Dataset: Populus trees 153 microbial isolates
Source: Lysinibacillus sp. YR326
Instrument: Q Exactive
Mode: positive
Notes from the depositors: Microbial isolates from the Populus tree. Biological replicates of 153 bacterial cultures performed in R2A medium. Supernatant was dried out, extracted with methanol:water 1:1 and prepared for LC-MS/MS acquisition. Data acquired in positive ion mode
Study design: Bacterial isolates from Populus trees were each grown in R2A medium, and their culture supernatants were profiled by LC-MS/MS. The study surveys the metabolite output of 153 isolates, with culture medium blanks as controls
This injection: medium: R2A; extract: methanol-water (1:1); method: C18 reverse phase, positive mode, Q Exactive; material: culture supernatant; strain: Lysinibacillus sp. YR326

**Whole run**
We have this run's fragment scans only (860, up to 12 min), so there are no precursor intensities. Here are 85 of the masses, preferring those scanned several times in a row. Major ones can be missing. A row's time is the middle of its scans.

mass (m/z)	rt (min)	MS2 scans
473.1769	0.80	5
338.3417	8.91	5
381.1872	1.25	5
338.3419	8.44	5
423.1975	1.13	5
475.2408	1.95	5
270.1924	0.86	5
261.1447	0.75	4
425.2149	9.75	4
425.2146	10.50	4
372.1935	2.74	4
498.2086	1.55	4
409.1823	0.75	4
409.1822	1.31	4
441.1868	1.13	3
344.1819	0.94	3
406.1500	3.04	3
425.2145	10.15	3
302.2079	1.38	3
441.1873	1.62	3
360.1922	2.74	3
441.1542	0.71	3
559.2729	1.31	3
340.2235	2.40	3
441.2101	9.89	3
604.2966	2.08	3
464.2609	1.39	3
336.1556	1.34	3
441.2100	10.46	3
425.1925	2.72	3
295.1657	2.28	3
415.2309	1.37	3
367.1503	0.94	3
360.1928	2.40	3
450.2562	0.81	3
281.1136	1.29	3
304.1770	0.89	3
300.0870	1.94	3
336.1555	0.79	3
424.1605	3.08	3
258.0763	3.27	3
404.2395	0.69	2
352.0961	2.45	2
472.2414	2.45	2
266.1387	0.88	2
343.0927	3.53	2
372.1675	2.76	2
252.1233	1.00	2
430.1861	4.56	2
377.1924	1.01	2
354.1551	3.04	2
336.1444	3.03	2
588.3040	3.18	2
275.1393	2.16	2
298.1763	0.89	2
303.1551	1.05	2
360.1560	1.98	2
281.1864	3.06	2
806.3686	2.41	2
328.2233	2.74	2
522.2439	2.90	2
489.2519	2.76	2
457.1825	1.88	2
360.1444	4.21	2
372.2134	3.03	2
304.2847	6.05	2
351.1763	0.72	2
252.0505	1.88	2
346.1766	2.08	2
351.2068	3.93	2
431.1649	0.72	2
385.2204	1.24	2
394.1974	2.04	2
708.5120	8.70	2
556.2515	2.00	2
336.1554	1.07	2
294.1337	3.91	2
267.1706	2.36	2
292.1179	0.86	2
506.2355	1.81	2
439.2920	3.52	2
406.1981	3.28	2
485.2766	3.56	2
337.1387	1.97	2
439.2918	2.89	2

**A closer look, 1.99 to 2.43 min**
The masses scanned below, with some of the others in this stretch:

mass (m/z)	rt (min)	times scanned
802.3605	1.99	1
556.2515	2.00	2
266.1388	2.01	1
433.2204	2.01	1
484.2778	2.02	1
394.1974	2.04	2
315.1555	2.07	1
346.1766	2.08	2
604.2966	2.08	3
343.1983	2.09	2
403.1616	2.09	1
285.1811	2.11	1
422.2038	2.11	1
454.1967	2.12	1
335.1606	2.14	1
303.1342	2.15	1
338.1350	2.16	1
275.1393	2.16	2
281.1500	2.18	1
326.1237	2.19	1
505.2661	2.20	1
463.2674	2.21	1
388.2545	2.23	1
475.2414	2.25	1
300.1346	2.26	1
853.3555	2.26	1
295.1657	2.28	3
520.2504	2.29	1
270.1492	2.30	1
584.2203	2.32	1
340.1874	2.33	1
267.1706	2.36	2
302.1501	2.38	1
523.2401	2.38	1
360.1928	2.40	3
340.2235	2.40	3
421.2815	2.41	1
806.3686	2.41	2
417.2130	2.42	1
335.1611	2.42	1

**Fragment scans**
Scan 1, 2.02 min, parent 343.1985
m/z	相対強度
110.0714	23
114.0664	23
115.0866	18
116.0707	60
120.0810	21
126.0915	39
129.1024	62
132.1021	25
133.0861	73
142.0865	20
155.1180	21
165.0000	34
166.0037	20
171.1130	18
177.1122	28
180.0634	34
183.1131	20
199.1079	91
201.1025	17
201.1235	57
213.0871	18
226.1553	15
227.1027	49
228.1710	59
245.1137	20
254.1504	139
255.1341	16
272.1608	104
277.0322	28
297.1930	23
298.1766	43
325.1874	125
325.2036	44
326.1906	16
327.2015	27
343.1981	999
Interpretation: Tentative composition C15H27N4O5+. This scan alone may not settle the call. Estimated probability 0.59.
Peak formulas, by exact mass:
m/z 343.1981 C15H27N4O5+ (precursor)
m/z 325.1874 C15H25N4O4+ (H2O lost)
m/z 298.1766 C14H24N3O4+ (CH3NO lost)
m/z 297.1930 C14H25N4O3+ (CH2O2 lost)
m/z 272.1608 C12H22N3O4+ (C3H5NO lost)
m/z 255.1341 C12H19N2O4+ (C3H8N2O lost)
m/z 254.1504 C12H20N3O3+ (C3H7NO2 lost)
m/z 245.1137 C10H17N2O5+ (C5H10N2 lost)
m/z 228.1710 C11H22N3O2+
m/z 227.1027 C10H15N2O4+
m/z 226.1553 C11H20N3O2+
m/z 213.0871 C9H13N2O4+
m/z 201.1235 C9H17N2O3+
m/z 201.1025 C12H13N2O+
m/z 199.1079 C9H15N2O3+
m/z 183.1131 C9H15N2O2+
m/z 180.0634 C7H8N4O2+•
m/z 177.1122 C8H17O4+
m/z 171.1130 C8H15N2O2+
m/z 155.1180 C8H15N2O+
m/z 142.0865 C7H12NO2+
m/z 133.0861 C6H13O3+
m/z 132.1021 C6H14NO2+
m/z 129.1024 C6H13N2O+
m/z 126.0915 C7H12NO+
m/z 116.0707 C5H10NO2+
m/z 115.0866 C5H11N2O+
m/z 114.0664 C4H8N3O+
m/z 110.0714 C5H8N3+

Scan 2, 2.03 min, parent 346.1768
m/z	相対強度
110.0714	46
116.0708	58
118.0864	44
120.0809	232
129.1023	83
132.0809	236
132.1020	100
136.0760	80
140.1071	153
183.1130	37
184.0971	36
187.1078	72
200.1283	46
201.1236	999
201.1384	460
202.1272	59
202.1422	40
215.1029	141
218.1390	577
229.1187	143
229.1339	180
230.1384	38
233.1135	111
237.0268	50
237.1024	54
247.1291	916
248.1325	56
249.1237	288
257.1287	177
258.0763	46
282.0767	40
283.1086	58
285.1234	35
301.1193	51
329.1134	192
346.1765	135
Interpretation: Tentative composition C18H24N3O4+. Another ion of the same compound would help confirm this. Estimated probability 0.66.
Peak formulas, by exact mass:
m/z 346.1765 C18H24N3O4+ (precursor)
m/z 301.1193 C16H17N2O4+ (C2H7N lost)
m/z 283.1086 C16H15N2O3+
m/z 258.0763 C14H12NO4+ (C4H12N2 lost)
m/z 257.1287 C15H17N2O2+ (C3H7NO2 lost)
m/z 249.1237 C13H17N2O3+ (C5H7NO lost)
m/z 237.1024 C15H13N2O+
m/z 229.1339 C14H17N2O+
m/z 229.1187 C10H17N2O4+
m/z 218.1390 C10H20NO4+
m/z 215.1029 C9H15N2O4+
m/z 201.1384 C13H17N2+
m/z 201.1236 C9H17N2O3+
m/z 200.1283 C10H18NO3+
m/z 187.1078 C8H15N2O3+
m/z 140.1071 C8H14NO+
m/z 136.0760 C8H10NO+
m/z 132.1020 C6H14NO2+
m/z 132.0809 C9H10N+
m/z 129.1023 C6H13N2O+
m/z 118.0864 C5H12NO2+
m/z 116.0708 C5H10NO2+
m/z 110.0714 C5H8N3+

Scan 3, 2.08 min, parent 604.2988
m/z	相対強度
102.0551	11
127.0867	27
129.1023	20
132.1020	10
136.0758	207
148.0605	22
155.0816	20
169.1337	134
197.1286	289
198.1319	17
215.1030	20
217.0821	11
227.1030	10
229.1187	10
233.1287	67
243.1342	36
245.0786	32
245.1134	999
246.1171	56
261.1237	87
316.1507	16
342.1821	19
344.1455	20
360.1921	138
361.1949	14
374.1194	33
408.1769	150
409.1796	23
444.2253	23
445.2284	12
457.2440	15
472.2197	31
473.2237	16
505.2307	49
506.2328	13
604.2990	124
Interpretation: C29H42N5O9+; most likely C29H41N5O9 as [M+H]+. No structure assigned. Estimated probability 1.00.
Peak formulas, by exact mass:
m/z 604.2990 C29H42N5O9+ (precursor)
m/z 505.2307 C24H33N4O8+ (C5H9NO lost)
m/z 408.1769 C19H26N3O7+
m/z 360.1921 C19H26N3O4+
m/z 261.1237 C14H17N2O3+
m/z 245.1134 C10H17N2O5+
m/z 233.1287 C13H17N2O2+
m/z 197.1286 C10H17N2O2+
m/z 169.1337 C9H17N2O+
m/z 136.0758 C8H10NO+
Chance of each structure for C29H41N5O9 [M+H]+:
22% CC(C)C(N)C(=O)N1CCCC1C(=O)NC(Cc1ccc(O)cc1)C(=O)N1CCCC1C(=O)NC(CCC(=O)O)C(=O)O (in silico)
78% not listed

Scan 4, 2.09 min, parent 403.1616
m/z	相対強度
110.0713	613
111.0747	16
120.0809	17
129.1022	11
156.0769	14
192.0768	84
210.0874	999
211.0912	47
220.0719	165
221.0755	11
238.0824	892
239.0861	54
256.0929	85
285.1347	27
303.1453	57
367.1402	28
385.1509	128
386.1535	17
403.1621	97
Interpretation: C19H23N4O6+; most likely C19H22N4O6 as [M+H]+. No structure assigned. Estimated probability 1.00. Class: Carboxylic acids and derivatives.
Peak formulas, by exact mass:
m/z 403.1621 C19H23N4O6+ (precursor)
m/z 385.1509 C19H21N4O5+ (H2O lost)
m/z 303.1453 C15H19N4O3+
m/z 256.0929 C10H14N3O5+
m/z 238.0824 C10H12N3O4+
m/z 220.0719 C10H10N3O3+
m/z 210.0874 C9H12N3O3+
m/z 192.0768 C9H10N3O2+
m/z 110.0713 C5H8N3+
Chance of each structure for C19H22N4O6 [M+H]+:
17% O=C(O)CCC(=O)NC(Cc1cnc[nH]1)C(=O)NC(Cc1ccccc1)C(=O)O (in silico)
83% not listed

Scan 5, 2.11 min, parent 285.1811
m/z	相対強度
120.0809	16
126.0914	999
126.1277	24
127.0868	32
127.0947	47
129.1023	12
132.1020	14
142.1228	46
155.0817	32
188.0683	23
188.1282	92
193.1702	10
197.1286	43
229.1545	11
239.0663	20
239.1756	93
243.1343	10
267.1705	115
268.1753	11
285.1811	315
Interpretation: C14H25N2O4+; most likely C14H24N2O4 as [M+H]+. No structure assigned. Estimated probability 0.91.
Peak formulas, by exact mass:
m/z 285.1811 C14H25N2O4+ (precursor)
m/z 267.1705 C14H23N2O3+ (H2O lost)
m/z 239.1756 C13H23N2O2+ (CH2O2 lost)
m/z 197.1286 C10H17N2O2+ (C4H8O2 lost)
m/z 188.1282 C9H18NO3+ (C5H7NO lost)
m/z 142.1228 C8H16NO+
m/z 126.0914 C7H12NO+

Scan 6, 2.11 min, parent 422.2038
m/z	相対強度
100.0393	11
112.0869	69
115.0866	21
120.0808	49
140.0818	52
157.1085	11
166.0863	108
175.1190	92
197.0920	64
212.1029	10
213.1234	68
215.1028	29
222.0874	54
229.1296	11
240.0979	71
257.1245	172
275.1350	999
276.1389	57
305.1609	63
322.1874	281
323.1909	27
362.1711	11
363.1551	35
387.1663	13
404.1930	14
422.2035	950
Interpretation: C19H28N5O6+; most likely C19H27N5O6 as [M+H]+. No structure assigned. Estimated probability 1.00. Class: Carboxylic acids and derivatives.
Peak formulas, by exact mass:
m/z 422.2035 C19H28N5O6+ (precursor)
m/z 322.1874 C15H24N5O3+
m/z 305.1609 C15H21N4O3+
m/z 275.1350 C10H19N4O5+
m/z 257.1245 C10H17N4O4+
m/z 240.0979 C10H14N3O4+
m/z 222.0874 C10H12N3O3+
m/z 213.1234 C10H17N2O3+
m/z 197.0920 C9H13N2O3+
m/z 175.1190 C6H15N4O2+
m/z 166.0863 C9H12NO2+
m/z 140.0818 C6H10N3O+
m/z 112.0869 C5H10N3+

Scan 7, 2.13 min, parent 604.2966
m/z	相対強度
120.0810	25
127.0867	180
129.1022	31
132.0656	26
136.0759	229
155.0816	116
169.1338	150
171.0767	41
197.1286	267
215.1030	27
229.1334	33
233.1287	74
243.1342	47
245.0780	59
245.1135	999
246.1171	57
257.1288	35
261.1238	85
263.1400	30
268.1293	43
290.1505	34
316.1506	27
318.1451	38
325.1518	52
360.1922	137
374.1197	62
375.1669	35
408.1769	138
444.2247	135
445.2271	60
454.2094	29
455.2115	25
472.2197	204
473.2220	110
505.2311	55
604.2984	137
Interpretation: C29H42N5O9+; most likely C29H41N5O9 as [M+H]+. No structure assigned. Estimated probability 0.95.
Peak formulas, by exact mass:
m/z 604.2984 C29H42N5O9+ (precursor)
m/z 472.2197 C23H30N5O6+
m/z 408.1769 C19H26N3O7+
m/z 374.1197 C14H20N3O9+
m/z 360.1922 C19H26N3O4+
m/z 325.1518 C14H21N4O5+
m/z 268.1293 C12H18N3O4+
m/z 261.1238 C14H17N2O3+
m/z 245.1135 C10H17N2O5+
m/z 245.0780 C9H13N2O6+
m/z 243.1342 C11H19N2O4+
m/z 233.1287 C13H17N2O2+
m/z 197.1286 C10H17N2O2+
m/z 171.0767 C7H11N2O3+
m/z 169.1338 C9H17N2O+
m/z 155.0816 C7H11N2O2+
m/z 136.0759 C8H10NO+
m/z 127.0867 C6H11N2O+
Chance of each structure for C29H41N5O9 [M+H]+:
22% CC(C)C(N)C(=O)N1CCCC1C(=O)NC(Cc1ccc(O)cc1)C(=O)N1CCCC1C(=O)NC(CCC(=O)O)C(=O)O (in silico)
78% not listed

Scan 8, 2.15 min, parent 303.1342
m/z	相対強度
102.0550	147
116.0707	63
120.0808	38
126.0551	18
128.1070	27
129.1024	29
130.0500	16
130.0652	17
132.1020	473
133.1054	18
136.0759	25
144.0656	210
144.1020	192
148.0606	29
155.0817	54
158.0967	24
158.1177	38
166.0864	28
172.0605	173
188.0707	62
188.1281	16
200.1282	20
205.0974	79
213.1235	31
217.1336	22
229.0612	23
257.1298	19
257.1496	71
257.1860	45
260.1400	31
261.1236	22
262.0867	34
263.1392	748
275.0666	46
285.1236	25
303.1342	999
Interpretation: Tentative composition C16H19N2O4+. Estimated probability 0.58.
Peak formulas, by exact mass:
m/z 303.1342 C16H19N2O4+ (precursor)
m/z 205.0974 C11H13N2O2+ (C5H6O2 lost)
m/z 188.0707 C11H10NO2+
m/z 172.0605 C7H10NO4+
m/z 155.0817 C7H11N2O2+
m/z 144.1020 C7H14NO2+
m/z 144.0656 C6H10NO3+
m/z 132.1020 C6H14NO2+
m/z 116.0707 C5H10NO2+
m/z 102.0550 C4H8NO2+

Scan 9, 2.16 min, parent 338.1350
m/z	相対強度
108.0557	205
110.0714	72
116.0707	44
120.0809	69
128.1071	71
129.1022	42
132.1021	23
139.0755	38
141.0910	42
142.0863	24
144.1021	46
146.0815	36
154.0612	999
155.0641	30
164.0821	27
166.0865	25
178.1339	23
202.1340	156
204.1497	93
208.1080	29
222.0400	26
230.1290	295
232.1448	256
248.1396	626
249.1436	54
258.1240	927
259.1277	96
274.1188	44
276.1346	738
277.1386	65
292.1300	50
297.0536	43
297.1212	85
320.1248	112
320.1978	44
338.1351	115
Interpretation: Tentative composition C15H20N3O6+. Estimated probability 0.75.
Peak formulas, by exact mass:
m/z 338.1351 C15H20N3O6+ (precursor)
m/z 320.1248 C15H18N3O5+ (H2O lost)
m/z 292.1300 C14H18N3O4+ (CH2O2 lost)
m/z 276.1346 C14H18N3O3+ (CH2O3 lost)
m/z 274.1188 C14H16N3O3+ (CH2O2 + H2O lost)
m/z 258.1240 C14H16N3O2+ (CH4O4 lost)
m/z 248.1396 C13H18N3O2+ (C2H2O4 lost)
m/z 232.1448 C13H18N3O+
m/z 230.1290 C13H16N3O+
m/z 204.1497 C12H18N3+
m/z 202.1340 C12H16N3+
m/z 154.0612 C6H8N3O2+
m/z 144.1021 C7H14NO2+
m/z 141.0910 C8H13O2+
m/z 129.1022 C6H13N2O+
m/z 128.1071 C7H14NO+
m/z 116.0707 C5H10NO2+
m/z 110.0714 C5H8N3+
m/z 108.0557 C5H6N3+

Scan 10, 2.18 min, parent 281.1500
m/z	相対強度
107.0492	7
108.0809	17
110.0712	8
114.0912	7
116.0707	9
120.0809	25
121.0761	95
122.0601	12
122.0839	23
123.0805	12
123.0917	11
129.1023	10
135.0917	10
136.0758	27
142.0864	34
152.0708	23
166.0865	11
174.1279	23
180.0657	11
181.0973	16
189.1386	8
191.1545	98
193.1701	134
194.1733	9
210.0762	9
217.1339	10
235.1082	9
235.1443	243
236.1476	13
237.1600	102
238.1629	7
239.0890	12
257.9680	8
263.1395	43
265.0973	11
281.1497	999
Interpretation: C14H21N2O4+; most likely C14H20N2O4 as [M+H]+. No structure assigned. Estimated probability 0.96.
Peak formulas, by exact mass:
m/z 281.1497 C14H21N2O4+ (precursor)
m/z 263.1395 C14H19N2O3+ (H2O lost)
m/z 237.1600 C13H21N2O2+ (CO2 lost)
m/z 235.1443 C13H19N2O2+ (CH2O2 lost)
m/z 217.1339 C13H17N2O+ (CH2O2 + H2O lost)
m/z 193.1701 C12H21N2+ (C2O4 lost)
m/z 191.1545 C12H19N2+ (C2H2O4 lost)
m/z 181.0973 C9H13N2O2+
m/z 180.0657 C9H10NO3+
m/z 174.1279 C12H16N+
m/z 166.0865 C9H12NO2+
m/z 152.0708 C8H10NO2+
m/z 142.0864 C7H12NO2+
m/z 136.0758 C8H10NO+
m/z 135.0917 C8H11N2+
m/z 129.1023 C6H13N2O+
m/z 123.0917 C7H11N2+
m/z 122.0601 C7H8NO+
m/z 121.0761 C7H9N2+
m/z 108.0809 C7H10N+

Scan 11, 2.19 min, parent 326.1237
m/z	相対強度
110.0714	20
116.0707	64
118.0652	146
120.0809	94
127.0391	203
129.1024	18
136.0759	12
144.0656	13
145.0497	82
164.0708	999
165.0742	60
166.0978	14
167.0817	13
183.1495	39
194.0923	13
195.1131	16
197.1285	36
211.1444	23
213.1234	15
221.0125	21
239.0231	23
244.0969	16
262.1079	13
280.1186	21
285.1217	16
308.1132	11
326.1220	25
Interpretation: C15H20NO7+; most likely C15H19NO7 as [M+H]+. No structure assigned. Estimated probability 0.73.
Peak formulas, by exact mass:
m/z 326.1220 C15H20NO7+ (precursor)
m/z 164.0708 C9H10NO2+
m/z 145.0497 C6H9O4+
m/z 127.0391 C6H7O3+
m/z 118.0652 C8H8N+
m/z 116.0707 C5H10NO2+

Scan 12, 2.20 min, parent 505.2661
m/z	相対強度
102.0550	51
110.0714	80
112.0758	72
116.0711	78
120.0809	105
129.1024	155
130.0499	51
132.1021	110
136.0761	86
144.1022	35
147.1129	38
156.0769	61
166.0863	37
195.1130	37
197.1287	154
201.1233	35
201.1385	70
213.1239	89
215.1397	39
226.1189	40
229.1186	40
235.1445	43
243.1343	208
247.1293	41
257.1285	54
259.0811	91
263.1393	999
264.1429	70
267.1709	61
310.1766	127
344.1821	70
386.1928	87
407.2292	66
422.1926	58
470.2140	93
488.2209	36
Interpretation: Tentative composition C25H37N4O7+. Estimated probability 0.90.
Peak formulas, by exact mass:
m/z 422.1926 C20H28N3O7+ (C5H9N lost)
m/z 407.2292 C20H31N4O5+ (C5H6O2 lost)
m/z 386.1928 C17H28N3O7+
m/z 344.1821 C15H26N3O6+
m/z 310.1766 C15H24N3O4+
m/z 267.1709 C14H23N2O3+
m/z 263.1393 C14H19N2O3+
m/z 259.0811 C11H15O7+
m/z 257.1285 C15H17N2O2+
m/z 247.1293 C10H19N2O5+
m/z 243.1343 C11H19N2O4+
m/z 235.1445 C13H19N2O2+
m/z 226.1189 C10H16N3O3+
m/z 213.1239 C10H17N2O3+
m/z 201.1385 C13H17N2+
m/z 197.1287 C10H17N2O2+
m/z 156.0769 C6H10N3O2+
m/z 136.0761 C8H10NO+
m/z 132.1021 C6H14NO2+
m/z 130.0499 C5H8NO3+
m/z 129.1024 C6H13N2O+
m/z 116.0711 C5H10NO2+
m/z 112.0758 C6H10NO+
m/z 110.0714 C5H8N3+
m/z 102.0550 C4H8NO2+

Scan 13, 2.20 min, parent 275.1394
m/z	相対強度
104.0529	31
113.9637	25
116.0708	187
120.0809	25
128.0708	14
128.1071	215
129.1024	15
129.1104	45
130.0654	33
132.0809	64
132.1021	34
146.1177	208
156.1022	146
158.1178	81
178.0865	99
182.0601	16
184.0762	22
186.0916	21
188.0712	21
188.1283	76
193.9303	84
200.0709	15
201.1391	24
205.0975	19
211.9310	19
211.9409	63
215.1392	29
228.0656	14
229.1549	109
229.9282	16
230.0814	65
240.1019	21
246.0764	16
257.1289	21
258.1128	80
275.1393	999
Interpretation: Tentative composition C15H19N2O3+. Estimated probability 0.56.
Peak formulas, by exact mass:
m/z 275.1393 C15H19N2O3+ (precursor)
m/z 258.1128 C15H16NO3+ (NH3 lost)
m/z 257.1289 C15H17N2O2+ (H2O lost)
m/z 240.1019 C15H14NO2+ (H2O + NH3 lost)
m/z 230.0814 C13H12NO3+ (C2H7N lost)
m/z 205.0975 C11H13N2O2+ (C4H6O lost)
m/z 201.1391 C13H17N2+ (C2H2O3 lost)
m/z 200.0709 C12H10NO2+ (C3H9NO lost)
m/z 188.0712 C11H10NO2+ (C4H9NO lost)
m/z 186.0916 C12H12NO+ (C3H7NO2 lost)
m/z 184.0762 C12H10NO+ (C3H9NO2 lost)
m/z 182.0601 C12H8NO+
m/z 178.0865 C10H12NO2+ (C5H7NO lost)
m/z 156.1022 C8H14NO2+
m/z 132.1021 C6H14NO2+
m/z 132.0809 C9H10N+
m/z 130.0654 C9H8N+
m/z 129.1024 C6H13N2O+
m/z 128.1071 C7H14NO+
m/z 128.0708 C6H10NO2+
m/z 116.0708 C5H10NO2+

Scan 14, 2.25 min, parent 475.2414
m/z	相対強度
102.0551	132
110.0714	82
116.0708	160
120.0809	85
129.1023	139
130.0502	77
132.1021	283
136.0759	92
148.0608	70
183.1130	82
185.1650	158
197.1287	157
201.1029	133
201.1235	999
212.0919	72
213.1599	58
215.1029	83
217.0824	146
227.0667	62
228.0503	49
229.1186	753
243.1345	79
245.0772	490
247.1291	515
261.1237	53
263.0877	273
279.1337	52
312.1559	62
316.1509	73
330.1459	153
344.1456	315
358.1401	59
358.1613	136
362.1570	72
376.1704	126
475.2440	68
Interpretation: C20H35N4O9+; most likely C20H34N4O9 as [M+H]+. No structure assigned. Estimated probability 0.95.
Peak formulas, by exact mass:
m/z 475.2440 C20H35N4O9+ (precursor)
m/z 376.1704 C15H26N3O8+ (C5H9NO lost)
m/z 362.1570 C14H24N3O8+
m/z 358.1613 C15H24N3O7+
m/z 358.1401 C18H20N3O5+
m/z 344.1456 C14H22N3O7+
m/z 330.1459 C17H20N3O4+
m/z 316.1509 C13H22N3O6+
m/z 312.1559 C14H22N3O5+
m/z 279.1337 C14H19N2O4+
m/z 263.0877 C9H15N2O7+
m/z 261.1237 C14H17N2O3+
m/z 247.1291 C10H19N2O5+
m/z 245.0772 C9H13N2O6+
m/z 243.1345 C11H19N2O4+
m/z 229.1186 C10H17N2O4+
m/z 228.0503 C9H10NO6+
m/z 227.0667 C9H11N2O5+
m/z 217.0824 C8H13N2O5+
m/z 215.1029 C9H15N2O4+
m/z 213.1599 C11H21N2O2+
m/z 212.0919 C10H14NO4+
m/z 201.1235 C9H17N2O3+
m/z 201.1029 C12H13N2O+
m/z 197.1287 C10H17N2O2+
m/z 185.1650 C10H21N2O+
m/z 183.1130 C9H15N2O2+
m/z 148.0608 C5H10NO4+
m/z 136.0759 C8H10NO+
m/z 132.1021 C6H14NO2+
m/z 130.0502 C5H8NO3+
m/z 129.1023 C6H13N2O+
m/z 116.0708 C5H10NO2+
m/z 110.0714 C5H8N3+
m/z 102.0551 C4H8NO2+

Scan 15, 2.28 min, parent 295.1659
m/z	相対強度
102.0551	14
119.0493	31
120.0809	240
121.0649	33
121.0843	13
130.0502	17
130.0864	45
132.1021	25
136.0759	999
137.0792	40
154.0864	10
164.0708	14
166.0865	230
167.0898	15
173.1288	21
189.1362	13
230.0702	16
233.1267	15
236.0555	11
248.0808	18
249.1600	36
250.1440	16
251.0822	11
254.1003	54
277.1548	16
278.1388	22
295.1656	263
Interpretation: [M+H]+ of C15H22N2O4. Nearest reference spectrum H-Tyr-Leu-OH, CC(C)CC(NC(=O)C(N)Cc1ccc(O)cc1)C(=O)O; the fit is partial, so an isomer is as likely.
Peak formulas, by exact mass:
m/z 295.1656 C15H23N2O4+ (precursor)
m/z 278.1388 C15H20NO4+ (NH3 lost)
m/z 250.1440 C14H20NO3+ (CH3NO lost)
m/z 249.1600 C14H21N2O2+ (CH2O2 lost)
m/z 166.0865 C9H12NO2+
m/z 136.0759 C8H10NO+
m/z 132.1021 C6H14NO2+
m/z 130.0864 C6H12NO2+
m/z 121.0649 C8H9O+
m/z 119.0493 C8H7O+

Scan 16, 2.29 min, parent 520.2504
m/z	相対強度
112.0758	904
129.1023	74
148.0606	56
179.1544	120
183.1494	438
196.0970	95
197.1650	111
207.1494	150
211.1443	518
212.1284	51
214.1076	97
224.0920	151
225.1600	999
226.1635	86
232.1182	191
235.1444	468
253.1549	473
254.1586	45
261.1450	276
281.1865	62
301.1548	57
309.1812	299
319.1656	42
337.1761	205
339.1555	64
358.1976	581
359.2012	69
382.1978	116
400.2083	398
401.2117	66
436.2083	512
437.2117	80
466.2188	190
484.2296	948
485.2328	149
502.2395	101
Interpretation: C22H38N3O11+; most likely C22H37N3O11 as [M+H]+. No structure assigned. Estimated probability 0.97.
Peak formulas, by exact mass:
m/z 502.2395 C22H36N3O10+ (H2O lost)
m/z 484.2296 C22H34N3O9+ (2 H2O lost)
m/z 466.2188 C22H32N3O8+ (3 H2O lost)
m/z 436.2083 C21H30N3O7+
m/z 400.2083 C18H30N3O7+
m/z 382.1978 C18H28N3O6+
m/z 358.1976 C16H28N3O6+
m/z 339.1555 C16H23N2O6+
m/z 337.1761 C17H25N2O5+
m/z 309.1812 C16H25N2O4+
m/z 281.1865 C15H25N2O3+
m/z 261.1450 C11H21N2O5+
m/z 253.1549 C13H21N2O3+
m/z 235.1444 C13H19N2O2+
m/z 232.1182 C10H18NO5+
m/z 225.1600 C12H21N2O2+
m/z 224.0920 C11H14NO4+
m/z 214.1076 C10H16NO4+
m/z 212.1284 C11H18NO3+
m/z 211.1443 C11H19N2O2+
m/z 207.1494 C12H19N2O+
m/z 197.1650 C11H21N2O+
m/z 196.0970 C10H14NO3+
m/z 183.1494 C10H19N2O+
m/z 179.1544 C11H19N2+
m/z 148.0606 C5H10NO4+
m/z 129.1023 C6H13N2O+
m/z 112.0758 C6H10NO+

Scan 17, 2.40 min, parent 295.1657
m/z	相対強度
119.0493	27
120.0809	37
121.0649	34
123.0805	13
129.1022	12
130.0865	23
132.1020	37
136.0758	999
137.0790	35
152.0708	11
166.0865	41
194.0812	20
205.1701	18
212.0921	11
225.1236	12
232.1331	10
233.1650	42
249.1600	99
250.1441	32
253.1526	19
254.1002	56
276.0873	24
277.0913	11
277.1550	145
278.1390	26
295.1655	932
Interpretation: C15H23N2O4+; most likely C15H22N2O4 as [M+H]+. No structure assigned. Estimated probability 0.93.
Peak formulas, by exact mass:
m/z 295.1655 C15H23N2O4+ (precursor)
m/z 277.1550 C15H21N2O3+ (H2O lost)
m/z 249.1600 C14H21N2O2+ (CH2O2 lost)
m/z 233.1650 C14H21N2O+ (CH2O3 lost)
m/z 166.0865 C9H12NO2+
m/z 136.0758 C8H10NO+
Chance of each structure for C15H22N2O4 [M+H]+:
23% H-Tyr-Ile-OH, CCC(C)C(NC(=O)C(N)Cc1ccc(O)cc1)C(=O)O
12% H-Tyr-Leu-OH, CC(C)CC(NC(=O)C(N)Cc1ccc(O)cc1)C(=O)O
65% not listed

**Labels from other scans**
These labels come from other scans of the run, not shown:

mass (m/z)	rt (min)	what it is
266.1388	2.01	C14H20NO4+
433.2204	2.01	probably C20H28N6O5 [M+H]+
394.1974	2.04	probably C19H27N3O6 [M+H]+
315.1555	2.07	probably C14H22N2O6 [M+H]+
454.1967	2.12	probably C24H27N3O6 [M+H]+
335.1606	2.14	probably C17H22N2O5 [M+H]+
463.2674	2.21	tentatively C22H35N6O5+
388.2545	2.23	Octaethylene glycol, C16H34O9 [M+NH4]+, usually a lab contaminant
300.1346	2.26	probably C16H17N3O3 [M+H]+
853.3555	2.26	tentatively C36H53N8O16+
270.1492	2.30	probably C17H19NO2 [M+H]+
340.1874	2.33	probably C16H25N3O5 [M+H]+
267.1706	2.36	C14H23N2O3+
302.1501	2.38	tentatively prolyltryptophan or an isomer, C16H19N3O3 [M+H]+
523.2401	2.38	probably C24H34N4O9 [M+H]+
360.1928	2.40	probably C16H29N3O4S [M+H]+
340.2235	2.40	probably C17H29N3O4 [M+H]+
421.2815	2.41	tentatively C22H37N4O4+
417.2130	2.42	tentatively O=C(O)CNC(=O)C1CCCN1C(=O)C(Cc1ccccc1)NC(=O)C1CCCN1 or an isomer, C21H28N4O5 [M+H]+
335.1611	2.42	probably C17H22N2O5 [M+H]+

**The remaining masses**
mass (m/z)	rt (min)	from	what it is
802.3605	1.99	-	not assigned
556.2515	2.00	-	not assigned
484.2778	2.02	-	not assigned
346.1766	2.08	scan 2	tentatively C18H24N3O4+
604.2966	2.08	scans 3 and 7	probably C29H41N5O9 [M+H]+
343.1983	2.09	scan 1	tentatively C15H27N4O5+
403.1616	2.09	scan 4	probably C19H22N4O6 [M+H]+
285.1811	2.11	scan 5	probably C14H24N2O4 [M+H]+
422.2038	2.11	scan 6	probably C19H27N5O6 [M+H]+
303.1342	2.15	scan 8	tentatively C16H19N2O4+
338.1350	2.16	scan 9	tentatively C15H20N3O6+
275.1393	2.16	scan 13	tentatively C15H19N2O3+
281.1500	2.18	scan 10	probably C14H20N2O4 [M+H]+
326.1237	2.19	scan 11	probably C15H19NO7 [M+H]+
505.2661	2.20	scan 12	tentatively C25H37N4O7+
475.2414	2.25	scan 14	probably C20H34N4O9 [M+H]+
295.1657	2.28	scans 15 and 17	tentatively H-Tyr-Leu-OH or an isomer, C15H22N2O4 [M+H]+
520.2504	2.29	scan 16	probably C22H37N3O11 [M+H]+
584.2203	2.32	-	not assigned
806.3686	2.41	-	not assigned